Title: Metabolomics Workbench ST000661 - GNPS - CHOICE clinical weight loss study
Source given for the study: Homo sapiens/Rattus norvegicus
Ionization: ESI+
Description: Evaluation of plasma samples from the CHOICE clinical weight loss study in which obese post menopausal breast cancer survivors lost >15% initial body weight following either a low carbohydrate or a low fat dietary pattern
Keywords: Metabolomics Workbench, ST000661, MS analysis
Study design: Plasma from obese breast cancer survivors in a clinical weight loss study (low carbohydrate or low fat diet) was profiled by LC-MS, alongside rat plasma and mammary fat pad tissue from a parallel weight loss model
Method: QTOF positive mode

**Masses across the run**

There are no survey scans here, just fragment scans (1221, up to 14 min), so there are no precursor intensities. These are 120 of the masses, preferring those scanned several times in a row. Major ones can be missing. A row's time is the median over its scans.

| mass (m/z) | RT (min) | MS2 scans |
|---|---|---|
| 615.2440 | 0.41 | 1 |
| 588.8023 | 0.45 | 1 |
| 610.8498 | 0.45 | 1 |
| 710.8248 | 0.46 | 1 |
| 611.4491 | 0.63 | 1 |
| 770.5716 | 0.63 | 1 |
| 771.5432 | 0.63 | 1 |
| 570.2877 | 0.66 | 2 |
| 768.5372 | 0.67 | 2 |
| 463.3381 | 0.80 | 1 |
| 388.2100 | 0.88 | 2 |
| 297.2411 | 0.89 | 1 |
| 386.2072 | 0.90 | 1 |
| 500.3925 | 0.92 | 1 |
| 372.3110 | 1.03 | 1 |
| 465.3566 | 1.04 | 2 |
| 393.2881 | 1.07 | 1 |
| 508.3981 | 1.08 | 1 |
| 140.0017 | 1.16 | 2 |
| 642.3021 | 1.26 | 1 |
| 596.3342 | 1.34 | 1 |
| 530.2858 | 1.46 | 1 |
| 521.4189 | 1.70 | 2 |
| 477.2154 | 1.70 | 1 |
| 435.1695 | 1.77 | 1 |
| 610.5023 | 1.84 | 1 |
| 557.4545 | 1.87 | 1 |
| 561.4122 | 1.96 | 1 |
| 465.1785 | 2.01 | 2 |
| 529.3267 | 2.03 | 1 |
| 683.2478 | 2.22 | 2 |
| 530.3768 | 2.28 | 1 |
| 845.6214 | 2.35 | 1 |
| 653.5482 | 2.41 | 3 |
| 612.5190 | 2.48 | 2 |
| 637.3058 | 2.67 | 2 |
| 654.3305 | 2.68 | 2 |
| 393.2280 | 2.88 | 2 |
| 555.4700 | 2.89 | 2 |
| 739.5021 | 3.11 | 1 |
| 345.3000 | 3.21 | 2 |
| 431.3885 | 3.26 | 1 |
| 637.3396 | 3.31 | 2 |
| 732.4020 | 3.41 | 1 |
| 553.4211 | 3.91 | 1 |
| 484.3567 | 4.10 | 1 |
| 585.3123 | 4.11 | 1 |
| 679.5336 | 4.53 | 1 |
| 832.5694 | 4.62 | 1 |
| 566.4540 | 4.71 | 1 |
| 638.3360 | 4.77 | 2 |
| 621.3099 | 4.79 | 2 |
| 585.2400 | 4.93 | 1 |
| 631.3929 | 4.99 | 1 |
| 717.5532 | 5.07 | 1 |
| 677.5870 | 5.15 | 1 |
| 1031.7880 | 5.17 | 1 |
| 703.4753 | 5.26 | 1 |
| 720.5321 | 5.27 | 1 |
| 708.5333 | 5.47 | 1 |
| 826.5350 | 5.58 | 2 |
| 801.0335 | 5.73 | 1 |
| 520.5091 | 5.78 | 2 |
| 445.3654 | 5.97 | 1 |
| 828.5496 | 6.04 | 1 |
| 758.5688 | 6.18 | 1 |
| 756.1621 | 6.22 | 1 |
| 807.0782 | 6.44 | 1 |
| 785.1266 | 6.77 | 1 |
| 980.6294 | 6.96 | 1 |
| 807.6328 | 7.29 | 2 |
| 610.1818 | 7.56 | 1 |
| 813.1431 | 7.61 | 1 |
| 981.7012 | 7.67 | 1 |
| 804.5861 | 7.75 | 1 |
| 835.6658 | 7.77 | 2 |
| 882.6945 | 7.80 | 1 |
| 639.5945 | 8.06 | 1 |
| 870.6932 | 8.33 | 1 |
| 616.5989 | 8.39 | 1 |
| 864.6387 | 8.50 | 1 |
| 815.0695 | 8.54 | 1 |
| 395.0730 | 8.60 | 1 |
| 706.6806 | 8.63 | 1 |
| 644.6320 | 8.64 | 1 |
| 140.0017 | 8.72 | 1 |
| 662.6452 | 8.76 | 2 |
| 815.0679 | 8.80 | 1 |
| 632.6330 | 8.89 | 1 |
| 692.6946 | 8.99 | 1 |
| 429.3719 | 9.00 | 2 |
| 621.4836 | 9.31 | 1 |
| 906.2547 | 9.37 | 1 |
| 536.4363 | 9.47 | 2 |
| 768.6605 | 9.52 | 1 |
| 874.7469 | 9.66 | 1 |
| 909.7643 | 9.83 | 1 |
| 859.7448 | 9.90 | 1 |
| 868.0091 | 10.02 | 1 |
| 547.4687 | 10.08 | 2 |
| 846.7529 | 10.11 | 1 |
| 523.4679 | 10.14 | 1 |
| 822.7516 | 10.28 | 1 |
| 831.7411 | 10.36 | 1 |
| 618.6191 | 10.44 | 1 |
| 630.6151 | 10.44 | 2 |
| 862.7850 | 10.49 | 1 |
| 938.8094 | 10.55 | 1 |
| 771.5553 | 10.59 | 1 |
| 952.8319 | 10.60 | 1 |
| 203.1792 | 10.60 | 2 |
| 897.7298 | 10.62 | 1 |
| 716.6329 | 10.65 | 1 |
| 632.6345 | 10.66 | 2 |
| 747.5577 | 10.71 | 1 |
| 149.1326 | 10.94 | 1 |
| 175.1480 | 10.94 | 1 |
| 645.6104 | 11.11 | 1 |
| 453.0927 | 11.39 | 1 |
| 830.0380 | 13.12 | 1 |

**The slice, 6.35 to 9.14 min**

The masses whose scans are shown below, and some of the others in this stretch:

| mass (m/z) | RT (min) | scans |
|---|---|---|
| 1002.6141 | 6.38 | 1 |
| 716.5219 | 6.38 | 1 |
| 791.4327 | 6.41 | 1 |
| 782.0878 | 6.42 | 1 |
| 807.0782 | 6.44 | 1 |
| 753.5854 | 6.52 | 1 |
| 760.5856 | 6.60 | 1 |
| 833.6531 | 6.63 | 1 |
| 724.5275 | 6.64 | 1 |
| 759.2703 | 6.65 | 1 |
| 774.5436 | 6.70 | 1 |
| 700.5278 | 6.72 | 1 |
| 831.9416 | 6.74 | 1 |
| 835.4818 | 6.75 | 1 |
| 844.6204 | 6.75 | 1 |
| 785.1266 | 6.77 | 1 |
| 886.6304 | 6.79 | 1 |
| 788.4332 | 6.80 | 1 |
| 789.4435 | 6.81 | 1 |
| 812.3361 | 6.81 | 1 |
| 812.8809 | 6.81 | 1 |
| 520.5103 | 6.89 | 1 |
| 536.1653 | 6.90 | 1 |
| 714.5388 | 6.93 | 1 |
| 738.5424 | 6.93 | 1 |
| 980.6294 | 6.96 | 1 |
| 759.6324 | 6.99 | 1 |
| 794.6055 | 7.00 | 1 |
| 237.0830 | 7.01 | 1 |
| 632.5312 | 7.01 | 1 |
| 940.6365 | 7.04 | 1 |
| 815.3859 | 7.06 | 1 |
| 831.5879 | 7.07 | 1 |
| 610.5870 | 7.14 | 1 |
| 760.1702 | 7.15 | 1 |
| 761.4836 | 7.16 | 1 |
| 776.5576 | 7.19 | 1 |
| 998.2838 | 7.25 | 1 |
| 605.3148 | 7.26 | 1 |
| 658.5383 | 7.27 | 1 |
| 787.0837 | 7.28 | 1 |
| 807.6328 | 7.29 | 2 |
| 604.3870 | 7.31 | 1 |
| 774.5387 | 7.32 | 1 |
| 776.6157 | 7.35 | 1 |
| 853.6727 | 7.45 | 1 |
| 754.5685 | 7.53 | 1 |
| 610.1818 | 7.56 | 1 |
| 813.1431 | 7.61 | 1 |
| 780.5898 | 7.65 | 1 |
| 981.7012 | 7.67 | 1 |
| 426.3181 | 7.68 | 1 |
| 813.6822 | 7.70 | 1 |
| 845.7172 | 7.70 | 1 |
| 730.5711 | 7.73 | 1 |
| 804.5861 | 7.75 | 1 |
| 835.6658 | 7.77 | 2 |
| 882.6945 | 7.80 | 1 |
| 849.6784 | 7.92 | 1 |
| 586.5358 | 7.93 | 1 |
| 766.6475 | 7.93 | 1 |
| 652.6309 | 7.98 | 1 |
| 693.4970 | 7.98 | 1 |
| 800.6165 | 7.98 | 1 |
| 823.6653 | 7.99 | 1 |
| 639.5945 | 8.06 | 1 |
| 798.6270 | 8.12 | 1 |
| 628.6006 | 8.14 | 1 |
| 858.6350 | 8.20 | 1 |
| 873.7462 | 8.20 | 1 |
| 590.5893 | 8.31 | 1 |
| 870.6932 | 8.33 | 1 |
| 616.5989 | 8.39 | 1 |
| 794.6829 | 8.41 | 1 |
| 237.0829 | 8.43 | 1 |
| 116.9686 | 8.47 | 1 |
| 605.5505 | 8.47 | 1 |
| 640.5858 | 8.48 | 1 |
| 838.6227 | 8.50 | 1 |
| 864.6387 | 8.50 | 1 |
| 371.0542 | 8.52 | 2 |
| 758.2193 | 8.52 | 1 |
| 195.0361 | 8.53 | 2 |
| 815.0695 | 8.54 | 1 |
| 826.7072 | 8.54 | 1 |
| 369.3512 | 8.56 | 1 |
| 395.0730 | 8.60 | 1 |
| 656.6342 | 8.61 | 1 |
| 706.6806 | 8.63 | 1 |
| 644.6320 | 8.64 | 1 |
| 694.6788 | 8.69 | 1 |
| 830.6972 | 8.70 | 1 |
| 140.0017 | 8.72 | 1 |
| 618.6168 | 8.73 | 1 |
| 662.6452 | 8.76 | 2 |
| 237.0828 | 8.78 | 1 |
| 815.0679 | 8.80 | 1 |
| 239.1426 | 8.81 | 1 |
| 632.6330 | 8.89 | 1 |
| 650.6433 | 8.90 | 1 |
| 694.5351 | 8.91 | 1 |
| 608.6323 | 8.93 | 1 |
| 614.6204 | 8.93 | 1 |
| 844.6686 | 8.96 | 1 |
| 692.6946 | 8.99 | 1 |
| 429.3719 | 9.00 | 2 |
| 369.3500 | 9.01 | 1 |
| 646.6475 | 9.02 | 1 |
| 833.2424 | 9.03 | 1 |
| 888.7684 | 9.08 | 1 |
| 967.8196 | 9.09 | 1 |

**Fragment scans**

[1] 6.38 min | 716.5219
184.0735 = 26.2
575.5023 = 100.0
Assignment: Losses from the precursor: C2H8NO4P to 575.5023. Peaks explained: 575.5023 C37H67O4+, 184.0735 C5H15NO4P+. Tentative composition C39H75NO8P+. Confidence 0.87.

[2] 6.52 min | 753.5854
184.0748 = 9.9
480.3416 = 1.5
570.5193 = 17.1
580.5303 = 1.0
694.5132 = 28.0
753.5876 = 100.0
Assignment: Losses from the precursor: C3H9N to 694.5132. Peaks explained: 694.5132 C38H74NNaO6P+, 184.0748 C12H10NO+. Likely the lipid SM 36:1;O2 (C41H83N2O6P, [M+Na]+). Confidence 0.88.

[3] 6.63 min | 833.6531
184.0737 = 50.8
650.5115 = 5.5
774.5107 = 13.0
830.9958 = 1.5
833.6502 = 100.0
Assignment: A weak lead: SM 44:6;O2, C49H89N2O6P, [M+H]+. Confidence 0.60.

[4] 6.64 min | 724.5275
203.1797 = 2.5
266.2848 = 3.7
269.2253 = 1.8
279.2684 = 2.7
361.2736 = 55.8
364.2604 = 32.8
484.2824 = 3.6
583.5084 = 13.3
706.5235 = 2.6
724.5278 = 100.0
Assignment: Losses from the precursor: C2H8NO4P to 583.5084. A weak lead: PE O-36:5, C41H74NO7P, [M+H]+. Confidence 0.59.

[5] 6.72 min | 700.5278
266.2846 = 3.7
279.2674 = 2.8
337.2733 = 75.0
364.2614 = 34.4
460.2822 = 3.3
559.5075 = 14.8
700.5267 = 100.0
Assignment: Losses from the precursor: C2H8NO4P to 559.5075. A weak lead: PE O-34:3, C39H74NO7P, [M+H]+. Confidence 0.58.

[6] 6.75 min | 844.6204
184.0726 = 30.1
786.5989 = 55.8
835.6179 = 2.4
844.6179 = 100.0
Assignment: [M+H]+ of PC O-42:8, C50H86NO7P (rule-based lipid annotation).

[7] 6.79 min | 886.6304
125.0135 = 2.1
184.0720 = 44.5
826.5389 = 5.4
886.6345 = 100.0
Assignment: Tentative composition C52H89NO8P+. Confidence 0.82.

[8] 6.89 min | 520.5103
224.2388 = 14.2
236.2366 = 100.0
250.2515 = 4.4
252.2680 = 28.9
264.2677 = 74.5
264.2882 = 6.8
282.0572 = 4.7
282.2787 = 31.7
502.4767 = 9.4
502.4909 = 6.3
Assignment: ceramide; Cer 34:1;O2; C34H67NO3; [M+H-H2O]+.

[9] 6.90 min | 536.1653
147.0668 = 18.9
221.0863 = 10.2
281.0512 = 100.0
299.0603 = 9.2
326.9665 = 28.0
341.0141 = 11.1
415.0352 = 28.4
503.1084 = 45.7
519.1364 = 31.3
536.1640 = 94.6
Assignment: Likely siloxane background ion. Confidence 0.95.

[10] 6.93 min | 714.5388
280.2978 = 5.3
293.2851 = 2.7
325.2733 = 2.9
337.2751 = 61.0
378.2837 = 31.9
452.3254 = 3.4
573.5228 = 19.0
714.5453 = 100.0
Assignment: Fragment formulas: 573.5228 C38H69O3+, 337.2751 C21H37O3+, 325.2733 C20H37O3+. Ion formula C40H77NO7P+; adduct and structure open. Confidence 0.99.

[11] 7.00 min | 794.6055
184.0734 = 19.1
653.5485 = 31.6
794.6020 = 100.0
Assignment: Likely the lipid PC O-38:5 (C46H84NO7P, [M+H]+). Confidence 0.82.

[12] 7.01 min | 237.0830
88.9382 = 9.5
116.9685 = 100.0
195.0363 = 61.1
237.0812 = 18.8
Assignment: Likely inorganic or metal-containing ion. Confidence 0.93.

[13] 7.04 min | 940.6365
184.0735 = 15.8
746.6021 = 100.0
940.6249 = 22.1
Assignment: Tentative composition C53H92NNaO9P+. Confidence 0.64.

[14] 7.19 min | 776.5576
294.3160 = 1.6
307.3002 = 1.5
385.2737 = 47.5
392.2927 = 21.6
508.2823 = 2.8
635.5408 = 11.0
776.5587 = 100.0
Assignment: Losses from the precursor: C2H8NO4P to 635.5408. A weak lead: PE O-40:7, C45H78NO7P, [M+H]+. Confidence 0.51.

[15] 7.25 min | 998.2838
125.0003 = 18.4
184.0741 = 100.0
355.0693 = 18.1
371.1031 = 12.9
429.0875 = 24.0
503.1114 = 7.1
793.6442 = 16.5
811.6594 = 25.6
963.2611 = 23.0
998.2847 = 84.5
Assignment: Likely siloxane background ion. A better scan would help confirm this. Confidence 0.93.

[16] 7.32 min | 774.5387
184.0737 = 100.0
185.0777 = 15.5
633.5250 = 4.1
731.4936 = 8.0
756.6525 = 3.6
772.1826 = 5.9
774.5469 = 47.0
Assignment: Tentative composition C45H77NO7P+. A better scan would help confirm this. Confidence 0.79.

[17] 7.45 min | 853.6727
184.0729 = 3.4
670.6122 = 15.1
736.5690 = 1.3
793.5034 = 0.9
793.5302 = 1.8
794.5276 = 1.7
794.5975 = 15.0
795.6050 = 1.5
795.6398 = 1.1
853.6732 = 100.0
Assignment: Losses from the precursor: C3H9N to 794.5975. Tentative composition C47H95N2NaO7P+. This ion alone may not settle the call.

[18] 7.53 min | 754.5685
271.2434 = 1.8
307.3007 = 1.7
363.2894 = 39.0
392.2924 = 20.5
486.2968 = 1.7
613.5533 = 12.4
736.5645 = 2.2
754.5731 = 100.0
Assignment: Losses from the precursor: C2H8NO4P to 613.5533. Assigned ions: 736.5645 C43H79NO6P+, 613.5533 C41H73O3+, 392.2924 C20H43NO4P+, 363.2894 C23H39O3+. A weak lead: PE O-38:4, C43H80NO7P, [M+H]+. Confidence 0.60.

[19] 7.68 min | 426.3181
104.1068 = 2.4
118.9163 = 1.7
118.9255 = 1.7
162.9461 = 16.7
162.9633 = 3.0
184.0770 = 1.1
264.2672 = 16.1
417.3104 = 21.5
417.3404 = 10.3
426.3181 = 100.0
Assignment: Losses from the precursor: C6H10O5 to 264.2672. By mass alone: 104.1068 C5H14NO+. Formula: undetermined. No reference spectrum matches.

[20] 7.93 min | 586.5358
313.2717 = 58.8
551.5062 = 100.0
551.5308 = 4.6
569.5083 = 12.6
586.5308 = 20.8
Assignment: C35H72NO5+; most likely C35H68O5 as [M+NH4]+. No structure assigned. Confidence 0.99.

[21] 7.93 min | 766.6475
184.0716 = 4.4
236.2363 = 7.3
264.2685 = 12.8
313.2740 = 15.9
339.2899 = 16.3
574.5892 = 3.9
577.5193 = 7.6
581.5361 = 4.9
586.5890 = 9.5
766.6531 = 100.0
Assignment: Losses from the precursor: C6H12O6 to 586.5890. Formula: undetermined. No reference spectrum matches.

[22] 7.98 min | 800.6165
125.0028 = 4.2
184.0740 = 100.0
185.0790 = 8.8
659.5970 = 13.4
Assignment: Fragment formulas: 659.5970 C43H79O4+, 184.0740 C5H15NO4P+. Ion formula C45H87NO8P+; adduct and structure open. Confidence 1.00.

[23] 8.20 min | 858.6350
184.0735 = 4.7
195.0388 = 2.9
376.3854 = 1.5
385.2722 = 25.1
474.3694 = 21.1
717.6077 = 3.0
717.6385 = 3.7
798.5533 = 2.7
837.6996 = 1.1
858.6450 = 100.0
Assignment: Ion formula C51H89NO7P+; adduct and structure open. Confidence 0.97.

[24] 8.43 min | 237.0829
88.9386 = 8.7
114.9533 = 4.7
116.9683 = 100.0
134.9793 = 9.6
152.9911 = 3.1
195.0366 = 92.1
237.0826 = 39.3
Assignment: Likely inorganic or metal-containing ion. Confidence 0.93.

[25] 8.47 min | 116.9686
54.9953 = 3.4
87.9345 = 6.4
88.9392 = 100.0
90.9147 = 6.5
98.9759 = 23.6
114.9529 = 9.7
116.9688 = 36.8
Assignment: Likely inorganic or metal-containing ion. Confidence 0.80.

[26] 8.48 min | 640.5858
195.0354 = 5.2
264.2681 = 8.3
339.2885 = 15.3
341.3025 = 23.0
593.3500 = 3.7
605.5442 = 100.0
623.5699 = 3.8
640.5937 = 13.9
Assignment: Tentative composition C39H78NO5+. This ion alone may not settle the call.

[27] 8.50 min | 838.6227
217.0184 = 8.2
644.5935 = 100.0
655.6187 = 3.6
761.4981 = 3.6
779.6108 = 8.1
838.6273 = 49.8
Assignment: A weak lead: PC 38:1, C46H90NO8P, [M+Na]+. This ion alone may not settle the call. Confidence 0.58.

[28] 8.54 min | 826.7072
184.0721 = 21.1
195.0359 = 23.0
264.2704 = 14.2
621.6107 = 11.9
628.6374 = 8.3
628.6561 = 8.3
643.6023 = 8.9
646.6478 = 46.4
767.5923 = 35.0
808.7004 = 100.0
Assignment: C49H96NO8+; most likely C49H95NO8 as [M+H]+. No structure assigned. Confidence 0.91.

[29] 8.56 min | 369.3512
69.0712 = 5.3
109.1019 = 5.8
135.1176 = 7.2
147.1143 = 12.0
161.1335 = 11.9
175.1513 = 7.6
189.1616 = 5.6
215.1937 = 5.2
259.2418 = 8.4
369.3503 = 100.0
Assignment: Ion formula C27H45+; adduct and structure open.

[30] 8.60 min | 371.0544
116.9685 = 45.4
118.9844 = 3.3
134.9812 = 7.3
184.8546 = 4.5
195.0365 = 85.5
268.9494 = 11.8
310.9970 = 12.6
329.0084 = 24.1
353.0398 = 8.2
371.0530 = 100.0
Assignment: Likely metal adduct ion. Confidence 0.78.

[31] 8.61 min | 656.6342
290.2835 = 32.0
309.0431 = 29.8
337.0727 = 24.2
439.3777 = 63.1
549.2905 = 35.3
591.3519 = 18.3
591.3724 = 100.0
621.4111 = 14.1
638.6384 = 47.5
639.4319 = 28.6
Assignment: Ion formula C44H82NO2+; adduct and structure open. A better scan would help confirm this.

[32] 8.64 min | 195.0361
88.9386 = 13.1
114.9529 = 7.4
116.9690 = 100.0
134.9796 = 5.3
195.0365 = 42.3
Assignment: Likely inorganic or metal-containing ion. Confidence 0.80.

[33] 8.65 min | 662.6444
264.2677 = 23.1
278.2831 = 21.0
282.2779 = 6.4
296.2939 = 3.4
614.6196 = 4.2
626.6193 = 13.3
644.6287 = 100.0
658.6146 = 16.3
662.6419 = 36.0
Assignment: Tentative composition C43H84NO3+. A better scan would help confirm this.

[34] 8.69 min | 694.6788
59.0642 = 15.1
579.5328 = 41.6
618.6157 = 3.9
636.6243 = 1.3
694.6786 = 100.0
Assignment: Likely inorganic or metal-containing ion. Confidence 0.80.

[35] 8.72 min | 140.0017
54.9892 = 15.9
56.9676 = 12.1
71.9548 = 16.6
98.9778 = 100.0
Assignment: Likely inorganic or metal-containing ion. Confidence 0.80.

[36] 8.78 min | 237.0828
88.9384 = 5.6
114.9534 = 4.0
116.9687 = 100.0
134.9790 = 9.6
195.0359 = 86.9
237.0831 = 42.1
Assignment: Likely inorganic or metal-containing ion. Confidence 0.93.

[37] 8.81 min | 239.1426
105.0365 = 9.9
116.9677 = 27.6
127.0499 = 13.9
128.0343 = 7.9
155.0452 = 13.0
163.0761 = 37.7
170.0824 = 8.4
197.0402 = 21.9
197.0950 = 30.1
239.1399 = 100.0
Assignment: Losses from the precursor: C3H6 to 197.0950. Formula: undetermined. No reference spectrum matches.

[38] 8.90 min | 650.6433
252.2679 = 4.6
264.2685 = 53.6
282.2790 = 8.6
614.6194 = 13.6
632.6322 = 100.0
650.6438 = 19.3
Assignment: Peaks explained: 632.6322 C42H82NO2+, 282.2790 C18H36NO+, 264.2685 C18H34N+, 252.2679 C17H34N+. The fragments point to ceramide: Cer 18:1;O2/24:0, C42H83NO3, [M+H]+. Double-bond positions are not determined.

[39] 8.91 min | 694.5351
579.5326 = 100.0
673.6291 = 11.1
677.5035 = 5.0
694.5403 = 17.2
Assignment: Ion formula C37H77NO8P+; adduct and structure open.

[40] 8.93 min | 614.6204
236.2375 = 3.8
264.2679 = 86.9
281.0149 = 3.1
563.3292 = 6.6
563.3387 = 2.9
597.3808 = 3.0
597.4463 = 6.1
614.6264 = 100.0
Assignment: Appears at about the same time as scan 38, and the two masses fit one molecule, C42H83NO3, as [M+H]+ there and [M+H-2H2O]+ here. The ion is then C42H80NO+.

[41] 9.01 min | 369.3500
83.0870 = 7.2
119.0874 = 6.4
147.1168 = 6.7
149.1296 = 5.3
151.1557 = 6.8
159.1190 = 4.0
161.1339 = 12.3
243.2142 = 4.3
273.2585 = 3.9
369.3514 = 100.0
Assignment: Ion formula C27H45+; adduct and structure open. A better scan would help confirm this.

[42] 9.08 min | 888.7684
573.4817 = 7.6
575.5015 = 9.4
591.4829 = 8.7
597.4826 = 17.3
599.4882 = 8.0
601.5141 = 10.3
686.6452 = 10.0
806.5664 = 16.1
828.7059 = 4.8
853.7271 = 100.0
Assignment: Tentative composition C55H102NO7+.

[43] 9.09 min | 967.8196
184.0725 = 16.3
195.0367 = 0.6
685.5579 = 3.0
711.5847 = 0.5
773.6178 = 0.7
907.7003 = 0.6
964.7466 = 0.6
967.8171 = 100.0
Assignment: Peaks explained: 773.6178 C43H86N2O7P+, 685.5579 C40H78O6P+, 184.0725 C5H15NO4P+. Tentatively CCCCCCCCC=CCCCCCC(=O)OC(C=CCCCCCCCCCCCC)C(COP(=O)([O-])OCC[N+](C)(C)C)NC(=O)CCCCCCCCCCCCCCCCCC or a related isomer (C57H111N2O7P, [M+H]+). Confidence 0.51.

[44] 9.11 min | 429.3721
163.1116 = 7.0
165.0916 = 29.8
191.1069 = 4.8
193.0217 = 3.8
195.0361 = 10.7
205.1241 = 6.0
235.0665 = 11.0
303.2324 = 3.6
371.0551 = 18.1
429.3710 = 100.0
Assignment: Ion formula C29H49O2+; adduct and structure open. A better scan would help confirm this.

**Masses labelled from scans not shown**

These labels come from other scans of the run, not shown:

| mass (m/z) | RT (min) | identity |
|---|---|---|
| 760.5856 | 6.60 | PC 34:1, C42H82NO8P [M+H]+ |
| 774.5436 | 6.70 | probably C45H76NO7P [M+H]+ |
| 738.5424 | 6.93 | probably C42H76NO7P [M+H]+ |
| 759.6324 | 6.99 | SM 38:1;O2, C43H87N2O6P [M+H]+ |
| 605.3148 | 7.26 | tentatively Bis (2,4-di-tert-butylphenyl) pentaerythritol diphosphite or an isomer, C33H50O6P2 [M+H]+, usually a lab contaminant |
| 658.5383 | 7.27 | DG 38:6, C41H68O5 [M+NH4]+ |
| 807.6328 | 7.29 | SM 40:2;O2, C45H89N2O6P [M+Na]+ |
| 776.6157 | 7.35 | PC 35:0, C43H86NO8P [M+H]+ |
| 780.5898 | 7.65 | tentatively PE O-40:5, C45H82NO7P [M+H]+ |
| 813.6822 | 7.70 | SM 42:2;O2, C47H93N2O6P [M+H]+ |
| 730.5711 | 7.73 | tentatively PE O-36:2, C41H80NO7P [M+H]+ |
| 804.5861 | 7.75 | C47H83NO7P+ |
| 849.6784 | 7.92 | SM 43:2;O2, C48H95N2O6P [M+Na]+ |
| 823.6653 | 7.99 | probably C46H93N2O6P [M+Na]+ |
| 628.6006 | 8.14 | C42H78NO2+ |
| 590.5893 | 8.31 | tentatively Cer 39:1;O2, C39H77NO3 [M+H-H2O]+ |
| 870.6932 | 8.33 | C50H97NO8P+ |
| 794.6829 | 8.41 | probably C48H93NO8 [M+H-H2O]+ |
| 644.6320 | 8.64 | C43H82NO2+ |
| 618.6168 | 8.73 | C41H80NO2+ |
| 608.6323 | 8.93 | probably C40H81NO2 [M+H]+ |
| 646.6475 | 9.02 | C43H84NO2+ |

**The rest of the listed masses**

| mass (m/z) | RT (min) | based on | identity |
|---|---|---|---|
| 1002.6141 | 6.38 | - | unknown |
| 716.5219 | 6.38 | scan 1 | tentatively C39H75NO8P+ |
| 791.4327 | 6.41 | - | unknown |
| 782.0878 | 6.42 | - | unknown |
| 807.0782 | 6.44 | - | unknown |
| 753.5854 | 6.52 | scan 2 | likely SM 36:1;O2, C41H83N2O6P [M+Na]+ |
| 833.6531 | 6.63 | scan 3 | tentatively SM 44:6;O2, C49H89N2O6P [M+H]+ |
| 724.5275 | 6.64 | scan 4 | tentatively PE O-36:5, C41H74NO7P [M+H]+ |
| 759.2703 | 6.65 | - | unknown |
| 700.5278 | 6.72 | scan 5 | tentatively PE O-34:3, C39H74NO7P [M+H]+ |
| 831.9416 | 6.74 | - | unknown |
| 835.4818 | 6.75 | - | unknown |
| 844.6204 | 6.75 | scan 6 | PC O-42:8, C50H86NO7P [M+H]+ |
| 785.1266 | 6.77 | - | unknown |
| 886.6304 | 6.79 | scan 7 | tentatively C52H89NO8P+ |
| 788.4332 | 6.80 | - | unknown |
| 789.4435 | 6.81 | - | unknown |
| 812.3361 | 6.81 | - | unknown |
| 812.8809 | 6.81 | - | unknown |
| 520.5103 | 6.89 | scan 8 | Cer 34:1;O2, C34H67NO3 [M+H-H2O]+ |
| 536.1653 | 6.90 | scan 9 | probably a siloxane background ion |
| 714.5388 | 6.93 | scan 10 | C40H77NO7P+ |
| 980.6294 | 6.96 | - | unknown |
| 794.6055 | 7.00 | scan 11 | likely PC O-38:5, C46H84NO7P [M+H]+ |
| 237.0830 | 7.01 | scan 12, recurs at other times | probably an inorganic or metal-containing ion (perhaps background, or a peak's tail) |
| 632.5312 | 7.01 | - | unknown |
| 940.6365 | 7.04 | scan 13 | tentatively C53H92NNaO9P+ |
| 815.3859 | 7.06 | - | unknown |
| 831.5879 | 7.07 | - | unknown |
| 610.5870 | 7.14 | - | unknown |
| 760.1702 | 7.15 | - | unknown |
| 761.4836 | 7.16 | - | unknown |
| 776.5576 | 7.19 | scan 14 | tentatively PE O-40:7, C45H78NO7P [M+H]+ |
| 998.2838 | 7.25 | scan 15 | probably a siloxane background ion |
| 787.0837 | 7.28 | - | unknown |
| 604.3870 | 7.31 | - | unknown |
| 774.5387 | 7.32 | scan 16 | tentatively C45H77NO7P+ |
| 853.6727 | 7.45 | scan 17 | tentatively C47H95N2NaO7P+ |
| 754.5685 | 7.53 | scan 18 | tentatively PE O-38:4, C43H80NO7P [M+H]+ |
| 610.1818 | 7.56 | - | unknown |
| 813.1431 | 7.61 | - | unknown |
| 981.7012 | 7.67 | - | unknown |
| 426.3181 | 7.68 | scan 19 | unknown |
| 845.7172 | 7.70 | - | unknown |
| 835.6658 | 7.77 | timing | probably [M+Na]+ of the molecule that gives 813.6822 (SM 42:2;O2) |
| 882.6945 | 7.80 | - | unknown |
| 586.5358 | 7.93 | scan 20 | probably C35H68O5 [M+NH4]+ |
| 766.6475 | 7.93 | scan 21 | unknown |
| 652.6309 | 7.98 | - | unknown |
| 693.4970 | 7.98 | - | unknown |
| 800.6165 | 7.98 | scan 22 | C45H87NO8P+ |
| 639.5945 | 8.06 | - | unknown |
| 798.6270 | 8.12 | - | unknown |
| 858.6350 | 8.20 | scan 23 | C51H89NO7P+ |
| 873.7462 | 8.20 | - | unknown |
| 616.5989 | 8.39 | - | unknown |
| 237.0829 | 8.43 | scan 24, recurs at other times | probably an inorganic or metal-containing ion (perhaps background, or a peak's tail) |
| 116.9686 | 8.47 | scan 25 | probably an inorganic or metal-containing ion |
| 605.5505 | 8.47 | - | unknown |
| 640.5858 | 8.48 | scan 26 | tentatively C39H78NO5+ |
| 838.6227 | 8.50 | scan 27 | tentatively PC 38:1, C46H90NO8P [M+Na]+ |
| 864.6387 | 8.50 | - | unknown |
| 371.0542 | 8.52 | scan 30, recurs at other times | probably a metal adduct ion (perhaps background, or a peak's tail) |
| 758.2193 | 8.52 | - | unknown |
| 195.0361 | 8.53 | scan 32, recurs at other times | probably an inorganic or metal-containing ion (perhaps background, or a peak's tail) |
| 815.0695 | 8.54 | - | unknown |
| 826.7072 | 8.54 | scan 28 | probably C49H95NO8 [M+H]+ |
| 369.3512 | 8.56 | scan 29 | probably C27H45+ |
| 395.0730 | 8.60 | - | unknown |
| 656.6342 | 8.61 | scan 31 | probably C44H82NO2+ |
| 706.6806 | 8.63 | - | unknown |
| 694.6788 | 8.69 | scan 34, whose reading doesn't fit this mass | unknown |
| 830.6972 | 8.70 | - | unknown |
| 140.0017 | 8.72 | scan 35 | probably an inorganic or metal-containing ion |
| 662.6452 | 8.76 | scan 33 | tentatively C43H84NO3+ |
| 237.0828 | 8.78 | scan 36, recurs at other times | probably an inorganic or metal-containing ion (perhaps background, or a peak's tail) |
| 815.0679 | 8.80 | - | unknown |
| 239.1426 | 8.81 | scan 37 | unknown |
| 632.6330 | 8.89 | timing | probably [M+H-H2O]+ of the molecule that gives 650.6433 (Cer 18:1;O2/24:0) |
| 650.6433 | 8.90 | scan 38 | Cer 18:1;O2/24:0, C42H83NO3 [M+H]+ |
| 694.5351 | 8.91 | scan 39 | probably C37H77NO8P+ |
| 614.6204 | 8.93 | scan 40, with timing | probably [M+H-2H2O]+ of the molecule that gives 650.6433 (Cer 18:1;O2/24:0) |
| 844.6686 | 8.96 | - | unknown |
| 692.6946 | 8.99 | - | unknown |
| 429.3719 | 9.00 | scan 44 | probably C29H49O2+ |
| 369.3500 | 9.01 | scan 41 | probably C27H45+ |
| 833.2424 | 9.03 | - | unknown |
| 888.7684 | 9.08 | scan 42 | tentatively C55H102NO7+ |
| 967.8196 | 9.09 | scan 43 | tentatively CCCCCCCCC=CCCCCCC(=O)OC(C=CCCCCCCCCCCCC)C(COP(=O)([O-])OCC[N+](C)(C)C)NC(=O)CCCCCCCCCCCCCCCCCC or an isomer, C57H111N2O7P [M+H]+ |

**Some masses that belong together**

- At 7.70 min, 2 masses probably come from one molecule, SM 42:2;O2 (C47H93N2O6P): 813.6822 [M+H]+ and 835.6658 [M+Na]+.
- At 8.90 min, 3 masses probably come from one molecule, Cer 18:1;O2/24:0 (C42H83NO3): 650.6433 [M+H]+, 632.6330 [M+H-H2O]+ and 614.6204 [M+H-2H2O]+.